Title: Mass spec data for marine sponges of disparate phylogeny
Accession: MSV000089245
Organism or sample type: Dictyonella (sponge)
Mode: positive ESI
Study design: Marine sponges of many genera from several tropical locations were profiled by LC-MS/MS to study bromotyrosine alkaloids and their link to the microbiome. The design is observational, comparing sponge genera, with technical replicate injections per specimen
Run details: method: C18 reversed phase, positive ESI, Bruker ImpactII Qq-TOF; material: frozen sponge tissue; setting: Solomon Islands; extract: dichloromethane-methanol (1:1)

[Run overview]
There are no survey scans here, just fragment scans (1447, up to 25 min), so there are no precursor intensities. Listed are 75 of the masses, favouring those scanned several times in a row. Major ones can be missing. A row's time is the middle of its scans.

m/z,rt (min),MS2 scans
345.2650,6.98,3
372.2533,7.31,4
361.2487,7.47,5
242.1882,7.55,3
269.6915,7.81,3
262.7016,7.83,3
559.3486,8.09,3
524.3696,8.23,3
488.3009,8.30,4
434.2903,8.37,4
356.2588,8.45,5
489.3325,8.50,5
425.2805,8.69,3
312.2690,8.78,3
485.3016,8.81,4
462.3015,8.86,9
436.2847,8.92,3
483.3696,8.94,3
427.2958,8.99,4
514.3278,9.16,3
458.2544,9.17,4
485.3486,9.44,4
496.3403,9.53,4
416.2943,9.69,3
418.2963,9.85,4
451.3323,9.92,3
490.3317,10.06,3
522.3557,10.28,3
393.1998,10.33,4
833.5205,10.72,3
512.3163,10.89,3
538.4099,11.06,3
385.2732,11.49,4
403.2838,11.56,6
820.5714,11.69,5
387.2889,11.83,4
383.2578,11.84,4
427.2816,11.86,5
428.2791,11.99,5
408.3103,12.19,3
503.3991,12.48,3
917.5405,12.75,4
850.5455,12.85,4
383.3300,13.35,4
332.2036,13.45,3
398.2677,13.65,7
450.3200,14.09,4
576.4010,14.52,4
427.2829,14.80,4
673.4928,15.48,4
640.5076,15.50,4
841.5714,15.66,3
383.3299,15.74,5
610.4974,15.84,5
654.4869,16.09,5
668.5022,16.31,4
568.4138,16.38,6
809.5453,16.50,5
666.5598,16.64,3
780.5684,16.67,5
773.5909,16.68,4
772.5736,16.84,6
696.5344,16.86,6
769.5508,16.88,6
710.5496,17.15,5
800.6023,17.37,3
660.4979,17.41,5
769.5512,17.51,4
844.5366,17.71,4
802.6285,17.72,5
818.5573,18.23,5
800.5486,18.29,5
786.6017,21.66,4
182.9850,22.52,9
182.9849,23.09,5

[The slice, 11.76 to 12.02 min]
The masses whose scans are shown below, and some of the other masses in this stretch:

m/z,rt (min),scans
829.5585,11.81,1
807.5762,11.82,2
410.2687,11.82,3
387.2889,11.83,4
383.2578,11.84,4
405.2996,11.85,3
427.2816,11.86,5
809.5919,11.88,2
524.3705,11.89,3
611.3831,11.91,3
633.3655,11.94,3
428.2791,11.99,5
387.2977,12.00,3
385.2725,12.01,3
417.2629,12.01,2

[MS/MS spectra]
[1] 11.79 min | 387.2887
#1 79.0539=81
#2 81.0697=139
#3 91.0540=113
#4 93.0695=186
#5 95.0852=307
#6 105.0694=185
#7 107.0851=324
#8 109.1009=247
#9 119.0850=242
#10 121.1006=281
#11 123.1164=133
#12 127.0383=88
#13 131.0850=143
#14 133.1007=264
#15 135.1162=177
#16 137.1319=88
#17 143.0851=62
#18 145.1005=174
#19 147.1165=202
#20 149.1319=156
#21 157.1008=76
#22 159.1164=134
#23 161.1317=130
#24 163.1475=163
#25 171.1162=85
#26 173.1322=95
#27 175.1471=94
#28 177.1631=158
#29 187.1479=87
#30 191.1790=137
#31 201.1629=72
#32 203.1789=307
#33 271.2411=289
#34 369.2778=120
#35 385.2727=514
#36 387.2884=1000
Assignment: Composition C25H39O3+; not identified further.
Annotated peaks:
m/z 79.0539 C6H7+
m/z 81.0697 C6H9+
m/z 91.0540 C7H7+
m/z 93.0695 C7H9+
m/z 95.0852 C7H11+
m/z 105.0694 C8H9+
m/z 107.0851 C8H11+
m/z 109.1009 C8H13+
m/z 119.0850 C9H11+
m/z 121.1006 C9H13+
m/z 123.1164 C9H15+
m/z 127.0383 C6H7O3+
m/z 131.0850 C10H11+
m/z 133.1007 C10H13+
m/z 135.1162 C10H15+
m/z 143.0851 C11H11+
m/z 145.1005 C11H13+
m/z 147.1165 C11H15+
m/z 149.1319 C11H17+
m/z 157.1008 C12H13+
m/z 159.1164 C12H15+
m/z 161.1317 C12H17+
m/z 163.1475 C12H19+
m/z 171.1162 C13H15+
m/z 173.1322 C13H17+
m/z 175.1471 C13H19+
m/z 177.1631 C13H21+
m/z 187.1479 C14H19+
m/z 191.1790 C14H23+ loss of C11H16O3
m/z 201.1629 C15H21+ loss of C10H18O3
m/z 203.1789 C15H23+ loss of C10H16O3
m/z 271.2411 C20H31+ loss of C5H8O3
m/z 369.2778 C25H37O2+ loss of H2O
m/z 387.2884 precursor

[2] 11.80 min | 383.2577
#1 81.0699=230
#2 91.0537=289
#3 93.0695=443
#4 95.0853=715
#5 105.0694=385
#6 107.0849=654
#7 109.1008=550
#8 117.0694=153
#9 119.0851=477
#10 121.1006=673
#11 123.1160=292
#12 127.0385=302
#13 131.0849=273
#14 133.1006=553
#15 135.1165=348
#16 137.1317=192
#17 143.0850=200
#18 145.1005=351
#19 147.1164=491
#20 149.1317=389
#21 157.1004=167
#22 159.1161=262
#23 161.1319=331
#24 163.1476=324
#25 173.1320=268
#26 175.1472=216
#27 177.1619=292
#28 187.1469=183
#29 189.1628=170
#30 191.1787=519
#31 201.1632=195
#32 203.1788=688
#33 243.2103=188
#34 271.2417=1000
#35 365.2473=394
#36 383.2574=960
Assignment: Composition C25H35O3+; not identified further.
Annotated peaks:
m/z 81.0699 C6H9+
m/z 91.0537 C7H7+
m/z 93.0695 C7H9+
m/z 95.0853 C7H11+
m/z 105.0694 C8H9+
m/z 107.0849 C8H11+
m/z 109.1008 C8H13+
m/z 117.0694 C9H9+
m/z 119.0851 C9H11+
m/z 121.1006 C9H13+
m/z 123.1160 C9H15+
m/z 127.0385 C6H7O3+
m/z 131.0849 C10H11+
m/z 133.1006 C10H13+
m/z 135.1165 C10H15+
m/z 143.0850 C11H11+
m/z 145.1005 C11H13+
m/z 147.1164 C11H15+
m/z 149.1317 C11H17+
m/z 157.1004 C12H13+
m/z 159.1161 C12H15+
m/z 161.1319 C12H17+
m/z 163.1476 C12H19+
m/z 173.1320 C13H17+
m/z 175.1472 C13H19+
m/z 187.1469 C14H19+ loss of C11H16O3
m/z 189.1628 C14H21+ loss of C11H14O3
m/z 191.1787 C14H23+ loss of C11H12O3
m/z 201.1632 C15H21+ loss of C10H14O3
m/z 203.1788 C15H23+ loss of C10H12O3
m/z 243.2103 C18H27+ loss of C7H8O3
m/z 271.2417 C20H31+ loss of C5H4O3
m/z 365.2473 C25H33O2+ loss of H2O
m/z 383.2574 precursor

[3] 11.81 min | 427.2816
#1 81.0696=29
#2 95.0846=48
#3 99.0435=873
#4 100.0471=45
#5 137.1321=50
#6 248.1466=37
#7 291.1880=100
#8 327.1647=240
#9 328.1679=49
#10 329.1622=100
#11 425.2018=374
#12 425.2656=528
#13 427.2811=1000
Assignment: Composition C25H40NaO4+; not identified further. Another ion of the same compound would help confirm this.

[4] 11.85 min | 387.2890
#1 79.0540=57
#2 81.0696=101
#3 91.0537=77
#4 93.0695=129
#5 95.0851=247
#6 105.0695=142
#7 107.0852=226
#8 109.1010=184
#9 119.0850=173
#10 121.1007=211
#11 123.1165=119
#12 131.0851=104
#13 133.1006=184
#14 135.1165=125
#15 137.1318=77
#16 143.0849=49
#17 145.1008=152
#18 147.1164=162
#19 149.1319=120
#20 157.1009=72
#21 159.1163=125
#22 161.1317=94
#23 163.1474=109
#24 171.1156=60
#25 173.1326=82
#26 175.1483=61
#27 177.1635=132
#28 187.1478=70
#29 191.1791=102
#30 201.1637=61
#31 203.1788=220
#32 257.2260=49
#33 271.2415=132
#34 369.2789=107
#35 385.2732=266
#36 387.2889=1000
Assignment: Composition C25H39O3+; not identified further.
Annotated peaks:
m/z 79.0540 C6H7+
m/z 81.0696 C6H9+
m/z 91.0537 C7H7+
m/z 93.0695 C7H9+
m/z 95.0851 C7H11+
m/z 105.0695 C8H9+
m/z 107.0852 C8H11+
m/z 109.1010 C8H13+
m/z 119.0850 C9H11+
m/z 121.1007 C9H13+
m/z 123.1165 C9H15+
m/z 131.0851 C10H11+
m/z 133.1006 C10H13+
m/z 135.1165 C10H15+
m/z 143.0849 C11H11+
m/z 145.1008 C11H13+
m/z 147.1164 C11H15+
m/z 149.1319 C11H17+
m/z 157.1009 C12H13+
m/z 159.1163 C12H15+
m/z 161.1317 C12H17+
m/z 163.1474 C12H19+
m/z 171.1156 C13H15+
m/z 173.1326 C13H17+
m/z 175.1483 C13H19+
m/z 177.1635 C13H21+
m/z 187.1478 C14H19+
m/z 191.1791 C14H23+ loss of C11H16O3
m/z 201.1637 C15H21+ loss of C10H18O3
m/z 203.1788 C15H23+ loss of C10H16O3
m/z 257.2260 C19H29+ loss of C6H10O3
m/z 271.2415 C20H31+ loss of C5H8O3
m/z 369.2789 C25H37O2+ loss of H2O
m/z 387.2889 precursor

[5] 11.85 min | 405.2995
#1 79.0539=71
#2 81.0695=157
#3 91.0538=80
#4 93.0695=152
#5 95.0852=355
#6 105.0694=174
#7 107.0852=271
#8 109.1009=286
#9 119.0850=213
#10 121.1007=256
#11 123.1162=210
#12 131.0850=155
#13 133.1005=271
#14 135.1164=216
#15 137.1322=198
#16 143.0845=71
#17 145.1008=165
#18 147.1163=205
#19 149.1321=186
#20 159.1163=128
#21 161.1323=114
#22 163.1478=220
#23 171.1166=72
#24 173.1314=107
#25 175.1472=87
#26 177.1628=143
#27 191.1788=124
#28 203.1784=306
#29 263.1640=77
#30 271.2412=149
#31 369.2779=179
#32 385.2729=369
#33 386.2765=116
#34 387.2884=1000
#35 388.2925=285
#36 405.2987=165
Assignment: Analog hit: Deoxycholic acid | CC(CCC(=O)O)C1CCC2C3CCC4CC(O)CCC4(C)C3CC(O)C12C | [M+H-H2O]+ | delta +30.0106 | +CH2O. That gives C25H41O4+. The formula is firmer than the structure.
Annotated peaks:
m/z 79.0539 C6H7+
m/z 81.0695 C6H9+
m/z 91.0538 C7H7+
m/z 93.0695 C7H9+
m/z 95.0852 C7H11+
m/z 105.0694 C8H9+
m/z 107.0852 C8H11+
m/z 109.1009 C8H13+
m/z 119.0850 C9H11+
m/z 121.1007 C9H13+
m/z 123.1162 C9H15+
m/z 131.0850 C10H11+
m/z 133.1005 C10H13+
m/z 135.1164 C10H15+
m/z 143.0845 C11H11+
m/z 145.1008 C11H13+
m/z 147.1163 C11H15+
m/z 149.1321 C11H17+
m/z 159.1163 C12H15+
m/z 161.1323 C12H17+
m/z 163.1478 C12H19+
m/z 171.1166 C13H15+
m/z 173.1314 C13H17+
m/z 175.1472 C13H19+
m/z 203.1784 C15H23+
m/z 369.2779 C25H37O2+ loss of 2 H2O
m/z 387.2884 C25H39O3+ loss of H2O
m/z 405.2987 precursor

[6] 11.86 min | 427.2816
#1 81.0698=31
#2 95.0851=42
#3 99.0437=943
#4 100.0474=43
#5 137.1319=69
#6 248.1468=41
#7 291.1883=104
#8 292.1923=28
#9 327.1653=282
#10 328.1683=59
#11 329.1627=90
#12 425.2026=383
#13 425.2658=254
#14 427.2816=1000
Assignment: Composition C25H40NaO4+; not identified further. Another ion of the same compound would help confirm this.

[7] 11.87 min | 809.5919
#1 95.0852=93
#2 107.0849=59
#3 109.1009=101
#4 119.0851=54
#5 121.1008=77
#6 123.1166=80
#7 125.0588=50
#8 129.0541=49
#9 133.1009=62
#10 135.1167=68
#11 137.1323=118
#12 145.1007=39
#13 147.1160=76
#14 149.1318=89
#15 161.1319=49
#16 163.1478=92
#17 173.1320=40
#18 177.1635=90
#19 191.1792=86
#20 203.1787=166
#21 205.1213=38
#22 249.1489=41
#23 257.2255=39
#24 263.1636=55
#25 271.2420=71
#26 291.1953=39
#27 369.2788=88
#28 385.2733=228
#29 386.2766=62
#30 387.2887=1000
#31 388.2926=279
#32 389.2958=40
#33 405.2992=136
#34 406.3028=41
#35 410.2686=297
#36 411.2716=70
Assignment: Tentative composition C50H81O8+.
Annotated peaks:
m/z 95.0852 C7H11+
m/z 107.0849 C8H11+
m/z 109.1009 C8H13+
m/z 119.0851 C9H11+
m/z 121.1008 C9H13+
m/z 123.1166 C9H15+
m/z 125.0588 C7H9O2+
m/z 129.0541 C6H9O3+
m/z 133.1009 C10H13+
m/z 135.1167 C10H15+
m/z 147.1160 C11H15+
m/z 149.1318 C11H17+
m/z 161.1319 C12H17+
m/z 163.1478 C12H19+
m/z 173.1320 C13H17+
m/z 177.1635 C13H21+
m/z 191.1792 C14H23+
m/z 203.1787 C15H23+
m/z 249.1489 C15H21O3+
m/z 263.1636 C16H23O3+
m/z 271.2420 C20H31+
m/z 369.2788 C25H37O2+
m/z 385.2733 C25H37O3+
m/z 387.2887 C25H39O3+
m/z 405.2992 C25H41O4+

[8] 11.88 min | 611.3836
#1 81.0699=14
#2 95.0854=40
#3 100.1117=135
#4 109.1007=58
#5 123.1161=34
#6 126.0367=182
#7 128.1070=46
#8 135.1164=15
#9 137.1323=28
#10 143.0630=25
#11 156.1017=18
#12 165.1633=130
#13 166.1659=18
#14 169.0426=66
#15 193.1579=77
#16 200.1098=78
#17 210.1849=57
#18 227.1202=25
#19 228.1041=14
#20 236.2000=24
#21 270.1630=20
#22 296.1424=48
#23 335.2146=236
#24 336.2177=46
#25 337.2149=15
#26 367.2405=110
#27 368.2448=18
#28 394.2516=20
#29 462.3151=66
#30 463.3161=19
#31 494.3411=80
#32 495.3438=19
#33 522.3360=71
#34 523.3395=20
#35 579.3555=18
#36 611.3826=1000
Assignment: [M+H]+ of C31H54N4O6S; probably CCCC(CCC(C)C1OC(=O)C(C)NC(=O)C(C(C)CC)N(C)C(=O)C2(C)CSC(=N2)C(C)NC(=O)C1(C)C)OC or a near isomer.
Annotated peaks:
m/z 81.0699 C6H9+
m/z 95.0854 C7H11+
m/z 100.1117 C6H14N+
m/z 109.1007 C8H13+
m/z 123.1161 C9H15+
m/z 126.0367 C6H8NS+
m/z 128.1070 C7H14NO+
m/z 135.1164 C10H15+
m/z 143.0630 C6H11N2S+
m/z 156.1017 C8H14NO2+
m/z 165.1633 C12H21+
m/z 169.0426 C7H9N2OS+
m/z 193.1579 C13H21O+
m/z 200.1098 C10H18NOS+
m/z 210.1849 C13H24NO+
m/z 227.1202 C11H19N2OS+
m/z 228.1041 C11H18NO2S+
m/z 236.2000 C15H26NO+
m/z 270.1630 C13H24N3OS+
m/z 337.2149 C15H33N2O4S+
m/z 367.2405 C20H35N2O2S+
m/z 394.2516 C21H36N3O2S+
m/z 462.3151 C26H44N3O2S+ loss of C5H11NO4
m/z 522.3360 C28H48N3O4S+ loss of C3H7NO2
m/z 579.3555 C30H51N4O5S+ loss of CH4O
m/z 611.3826 precursor

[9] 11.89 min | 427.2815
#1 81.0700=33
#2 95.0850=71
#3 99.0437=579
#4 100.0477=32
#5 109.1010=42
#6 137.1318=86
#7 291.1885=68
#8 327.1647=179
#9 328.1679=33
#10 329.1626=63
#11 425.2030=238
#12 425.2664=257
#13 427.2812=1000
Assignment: Composition C25H40NaO4+; not identified further. Another ion of the same compound would help confirm this.

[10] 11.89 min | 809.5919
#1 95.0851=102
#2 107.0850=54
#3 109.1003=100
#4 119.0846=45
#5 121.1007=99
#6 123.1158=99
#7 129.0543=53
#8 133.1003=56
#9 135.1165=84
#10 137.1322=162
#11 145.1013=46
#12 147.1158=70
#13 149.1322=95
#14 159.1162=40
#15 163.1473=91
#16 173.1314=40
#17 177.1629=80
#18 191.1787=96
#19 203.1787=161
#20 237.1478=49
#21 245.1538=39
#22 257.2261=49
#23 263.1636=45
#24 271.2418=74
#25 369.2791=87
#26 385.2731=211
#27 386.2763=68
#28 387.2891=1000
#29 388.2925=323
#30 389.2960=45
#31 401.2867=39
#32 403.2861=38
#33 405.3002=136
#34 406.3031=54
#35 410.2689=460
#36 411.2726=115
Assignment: Tentative composition C50H81O8+.
Annotated peaks:
m/z 95.0851 C7H11+
m/z 107.0850 C8H11+
m/z 109.1003 C8H13+
m/z 119.0846 C9H11+
m/z 121.1007 C9H13+
m/z 123.1158 C9H15+
m/z 129.0543 C6H9O3+
m/z 133.1003 C10H13+
m/z 135.1165 C10H15+
m/z 145.1013 C11H13+
m/z 147.1158 C11H15+
m/z 149.1322 C11H17+
m/z 159.1162 C12H15+
m/z 163.1473 C12H19+
m/z 177.1629 C13H21+
m/z 191.1787 C14H23+
m/z 203.1787 C15H23+
m/z 237.1478 C14H21O3+
m/z 257.2261 C19H29+
m/z 263.1636 C16H23O3+
m/z 271.2418 C20H31+
m/z 369.2791 C25H37O2+
m/z 385.2731 C25H37O3+
m/z 387.2891 C25H39O3+
m/z 405.3002 C25H41O4+

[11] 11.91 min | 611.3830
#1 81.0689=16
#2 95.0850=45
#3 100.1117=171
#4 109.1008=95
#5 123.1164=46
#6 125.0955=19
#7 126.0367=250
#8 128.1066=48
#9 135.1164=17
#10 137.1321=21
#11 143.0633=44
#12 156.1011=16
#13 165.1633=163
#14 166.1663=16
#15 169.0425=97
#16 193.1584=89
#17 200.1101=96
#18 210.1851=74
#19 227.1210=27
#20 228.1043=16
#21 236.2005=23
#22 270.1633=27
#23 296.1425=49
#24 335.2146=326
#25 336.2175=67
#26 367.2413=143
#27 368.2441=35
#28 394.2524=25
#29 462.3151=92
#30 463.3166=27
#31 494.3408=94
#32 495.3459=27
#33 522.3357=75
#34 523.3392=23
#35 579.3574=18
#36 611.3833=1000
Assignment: [M+H]+ of C31H54N4O6S; probably CCCC(CCC(C)C1OC(=O)C(C)NC(=O)C(C(C)CC)N(C)C(=O)C2(C)CSC(=N2)C(C)NC(=O)C1(C)C)OC or a near isomer.
Annotated peaks:
m/z 81.0689 C6H9+
m/z 95.0850 C7H11+
m/z 100.1117 C6H14N+
m/z 109.1008 C8H13+
m/z 123.1164 C9H15+
m/z 125.0955 C8H13O+
m/z 126.0367 C6H8NS+
m/z 128.1066 C7H14NO+
m/z 135.1164 C10H15+
m/z 143.0633 C6H11N2S+
m/z 156.1011 C8H14NO2+
m/z 165.1633 C12H21+
m/z 169.0425 C7H9N2OS+
m/z 193.1584 C13H21O+
m/z 200.1101 C10H18NOS+
m/z 210.1851 C13H24NO+
m/z 227.1210 C11H19N2OS+
m/z 228.1043 C11H18NO2S+
m/z 236.2005 C15H26NO+
m/z 270.1633 C13H24N3OS+
m/z 367.2413 C20H35N2O2S+
m/z 394.2524 C21H36N3O2S+
m/z 462.3151 C26H44N3O2S+ loss of C5H11NO4
m/z 522.3357 C28H48N3O4S+ loss of C3H7NO2
m/z 579.3574 C30H51N4O5S+ loss of CH4O
m/z 611.3833 precursor

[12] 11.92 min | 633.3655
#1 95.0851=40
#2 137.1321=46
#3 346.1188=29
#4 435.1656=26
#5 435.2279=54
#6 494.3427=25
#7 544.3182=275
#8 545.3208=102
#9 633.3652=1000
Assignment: Elutes with scan 8, and the two masses fit one molecule, C31H54N4O6S, as [M+H]+ there and [M+Na]+ here. That would make the ion C31H54N4NaO6S+.
Annotated peaks:
m/z 95.0851 C7H11+
m/z 435.1656 C18H28N4NaO5S+ loss of C13H26O
m/z 633.3652 precursor
Possible structures for C31H54N4O6S [M+Na]+ (probability):
0.37 CCCC(CCC(C)C1OC(=O)C(C)NC(=O)C(C(C)CC)N(C)C(=O)C2(C)CSC(=N2)C(C)NC(=O)C1(C)C)OC
0.63 something else

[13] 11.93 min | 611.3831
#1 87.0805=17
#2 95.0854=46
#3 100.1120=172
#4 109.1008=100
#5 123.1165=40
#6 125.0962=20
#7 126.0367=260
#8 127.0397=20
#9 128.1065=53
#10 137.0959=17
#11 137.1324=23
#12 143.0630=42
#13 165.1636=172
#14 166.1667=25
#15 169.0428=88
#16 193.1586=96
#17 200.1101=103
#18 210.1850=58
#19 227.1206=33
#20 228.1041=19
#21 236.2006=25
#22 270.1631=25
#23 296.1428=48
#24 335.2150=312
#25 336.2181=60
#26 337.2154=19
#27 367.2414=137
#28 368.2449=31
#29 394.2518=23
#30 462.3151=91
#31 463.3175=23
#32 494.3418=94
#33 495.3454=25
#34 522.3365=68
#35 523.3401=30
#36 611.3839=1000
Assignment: [M+H]+ of C31H54N4O6S; probably CCCC(CCC(C)C1OC(=O)C(C)NC(=O)C(C(C)CC)N(C)C(=O)C2(C)CSC(=N2)C(C)NC(=O)C1(C)C)OC or a near isomer.
Annotated peaks:
m/z 87.0805 C5H11O+
m/z 95.0854 C7H11+
m/z 100.1120 C6H14N+
m/z 109.1008 C8H13+
m/z 123.1165 C9H15+
m/z 125.0962 C8H13O+
m/z 126.0367 C6H8NS+
m/z 128.1065 C7H14NO+
m/z 137.0959 C9H13O+
m/z 143.0630 C6H11N2S+
m/z 165.1636 C12H21+
m/z 169.0428 C7H9N2OS+
m/z 193.1586 C13H21O+
m/z 200.1101 C10H18NOS+
m/z 210.1850 C13H24NO+
m/z 227.1206 C11H19N2OS+
m/z 228.1041 C11H18NO2S+
m/z 236.2006 C15H26NO+
m/z 270.1631 C13H24N3OS+
m/z 337.2154 C15H33N2O4S+
m/z 367.2414 C20H35N2O2S+
m/z 394.2518 C21H36N3O2S+
m/z 462.3151 C26H44N3O2S+ loss of C5H11NO4
m/z 494.3418 C27H48N3O3S+ loss of C4H7NO3
m/z 522.3365 C28H48N3O4S+ loss of C3H7NO2
m/z 611.3839 precursor

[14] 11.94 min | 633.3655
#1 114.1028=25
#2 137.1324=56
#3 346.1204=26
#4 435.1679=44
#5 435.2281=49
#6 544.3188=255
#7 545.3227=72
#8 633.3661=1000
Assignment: Elutes with scan 8, and together they fit one molecule, C31H54N4O6S, as [M+H]+ there and [M+Na]+ here. So this ion is probably C31H54N4NaO6S+.
Annotated peaks:
m/z 114.1028 C5H12N3+
m/z 435.1679 C18H28N4NaO5S+ loss of C13H26O
m/z 633.3661 precursor
Possible structures for C31H54N4O6S [M+Na]+ (probability):
0.37 CCCC(CCC(C)C1OC(=O)C(C)NC(=O)C(C(C)CC)N(C)C(=O)C2(C)CSC(=N2)C(C)NC(=O)C1(C)C)OC
0.63 something else

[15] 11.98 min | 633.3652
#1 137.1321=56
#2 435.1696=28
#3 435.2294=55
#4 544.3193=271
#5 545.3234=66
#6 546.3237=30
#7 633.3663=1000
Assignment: Comes out with scan 8, and the two masses fit one molecule, C31H54N4O6S, as [M+H]+ there and [M+Na]+ here. That would make the ion C31H54N4NaO6S+.
Annotated peaks:
m/z 435.1696 C18H28N4NaO5S+ loss of C13H26O
m/z 633.3663 precursor
Possible structures for C31H54N4O6S [M+Na]+ (probability):
0.37 CCCC(CCC(C)C1OC(=O)C(C)NC(=O)C(C(C)CC)N(C)C(=O)C2(C)CSC(=N2)C(C)NC(=O)C1(C)C)OC
0.63 something else

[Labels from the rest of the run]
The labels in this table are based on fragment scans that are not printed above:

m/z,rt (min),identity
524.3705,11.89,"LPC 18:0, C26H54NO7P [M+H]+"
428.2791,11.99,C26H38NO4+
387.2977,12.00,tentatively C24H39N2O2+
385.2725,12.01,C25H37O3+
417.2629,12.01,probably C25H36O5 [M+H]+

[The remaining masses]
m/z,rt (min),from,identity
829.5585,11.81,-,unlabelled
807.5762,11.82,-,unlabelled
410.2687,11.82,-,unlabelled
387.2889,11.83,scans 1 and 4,C25H39O3+
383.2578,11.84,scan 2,C25H35O3+
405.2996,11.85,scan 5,C25H41O4+
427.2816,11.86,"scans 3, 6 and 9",probably C25H40NaO4+
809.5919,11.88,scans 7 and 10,tentatively C50H81O8+
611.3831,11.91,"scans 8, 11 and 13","likely CCCC(CCC(C)C1OC(=O)C(C)NC(=O)C(C(C)CC)N(C)C(=O)C2(C)CSC(=N2)C(C)NC(=O)C1(C)C)OC or an isomer, C31H54N4O6S [M+H]+"
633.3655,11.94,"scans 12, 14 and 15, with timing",probably [M+Na]+ of the molecule that gives 611.3831 (C31H54N4O6S)

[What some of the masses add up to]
- At 11.91 min, 2 masses probably come from one molecule, likely CCCC(CCC(C)C1OC(=O)C(C)NC(=O)C(C(C)CC)N(C)C(=O)C2(C)CSC(=N2)C(C)NC(=O)C1(C)C)OC or an isomer (C31H54N4O6S): 611.3831 [M+H]+ and 633.3655 [M+Na]+.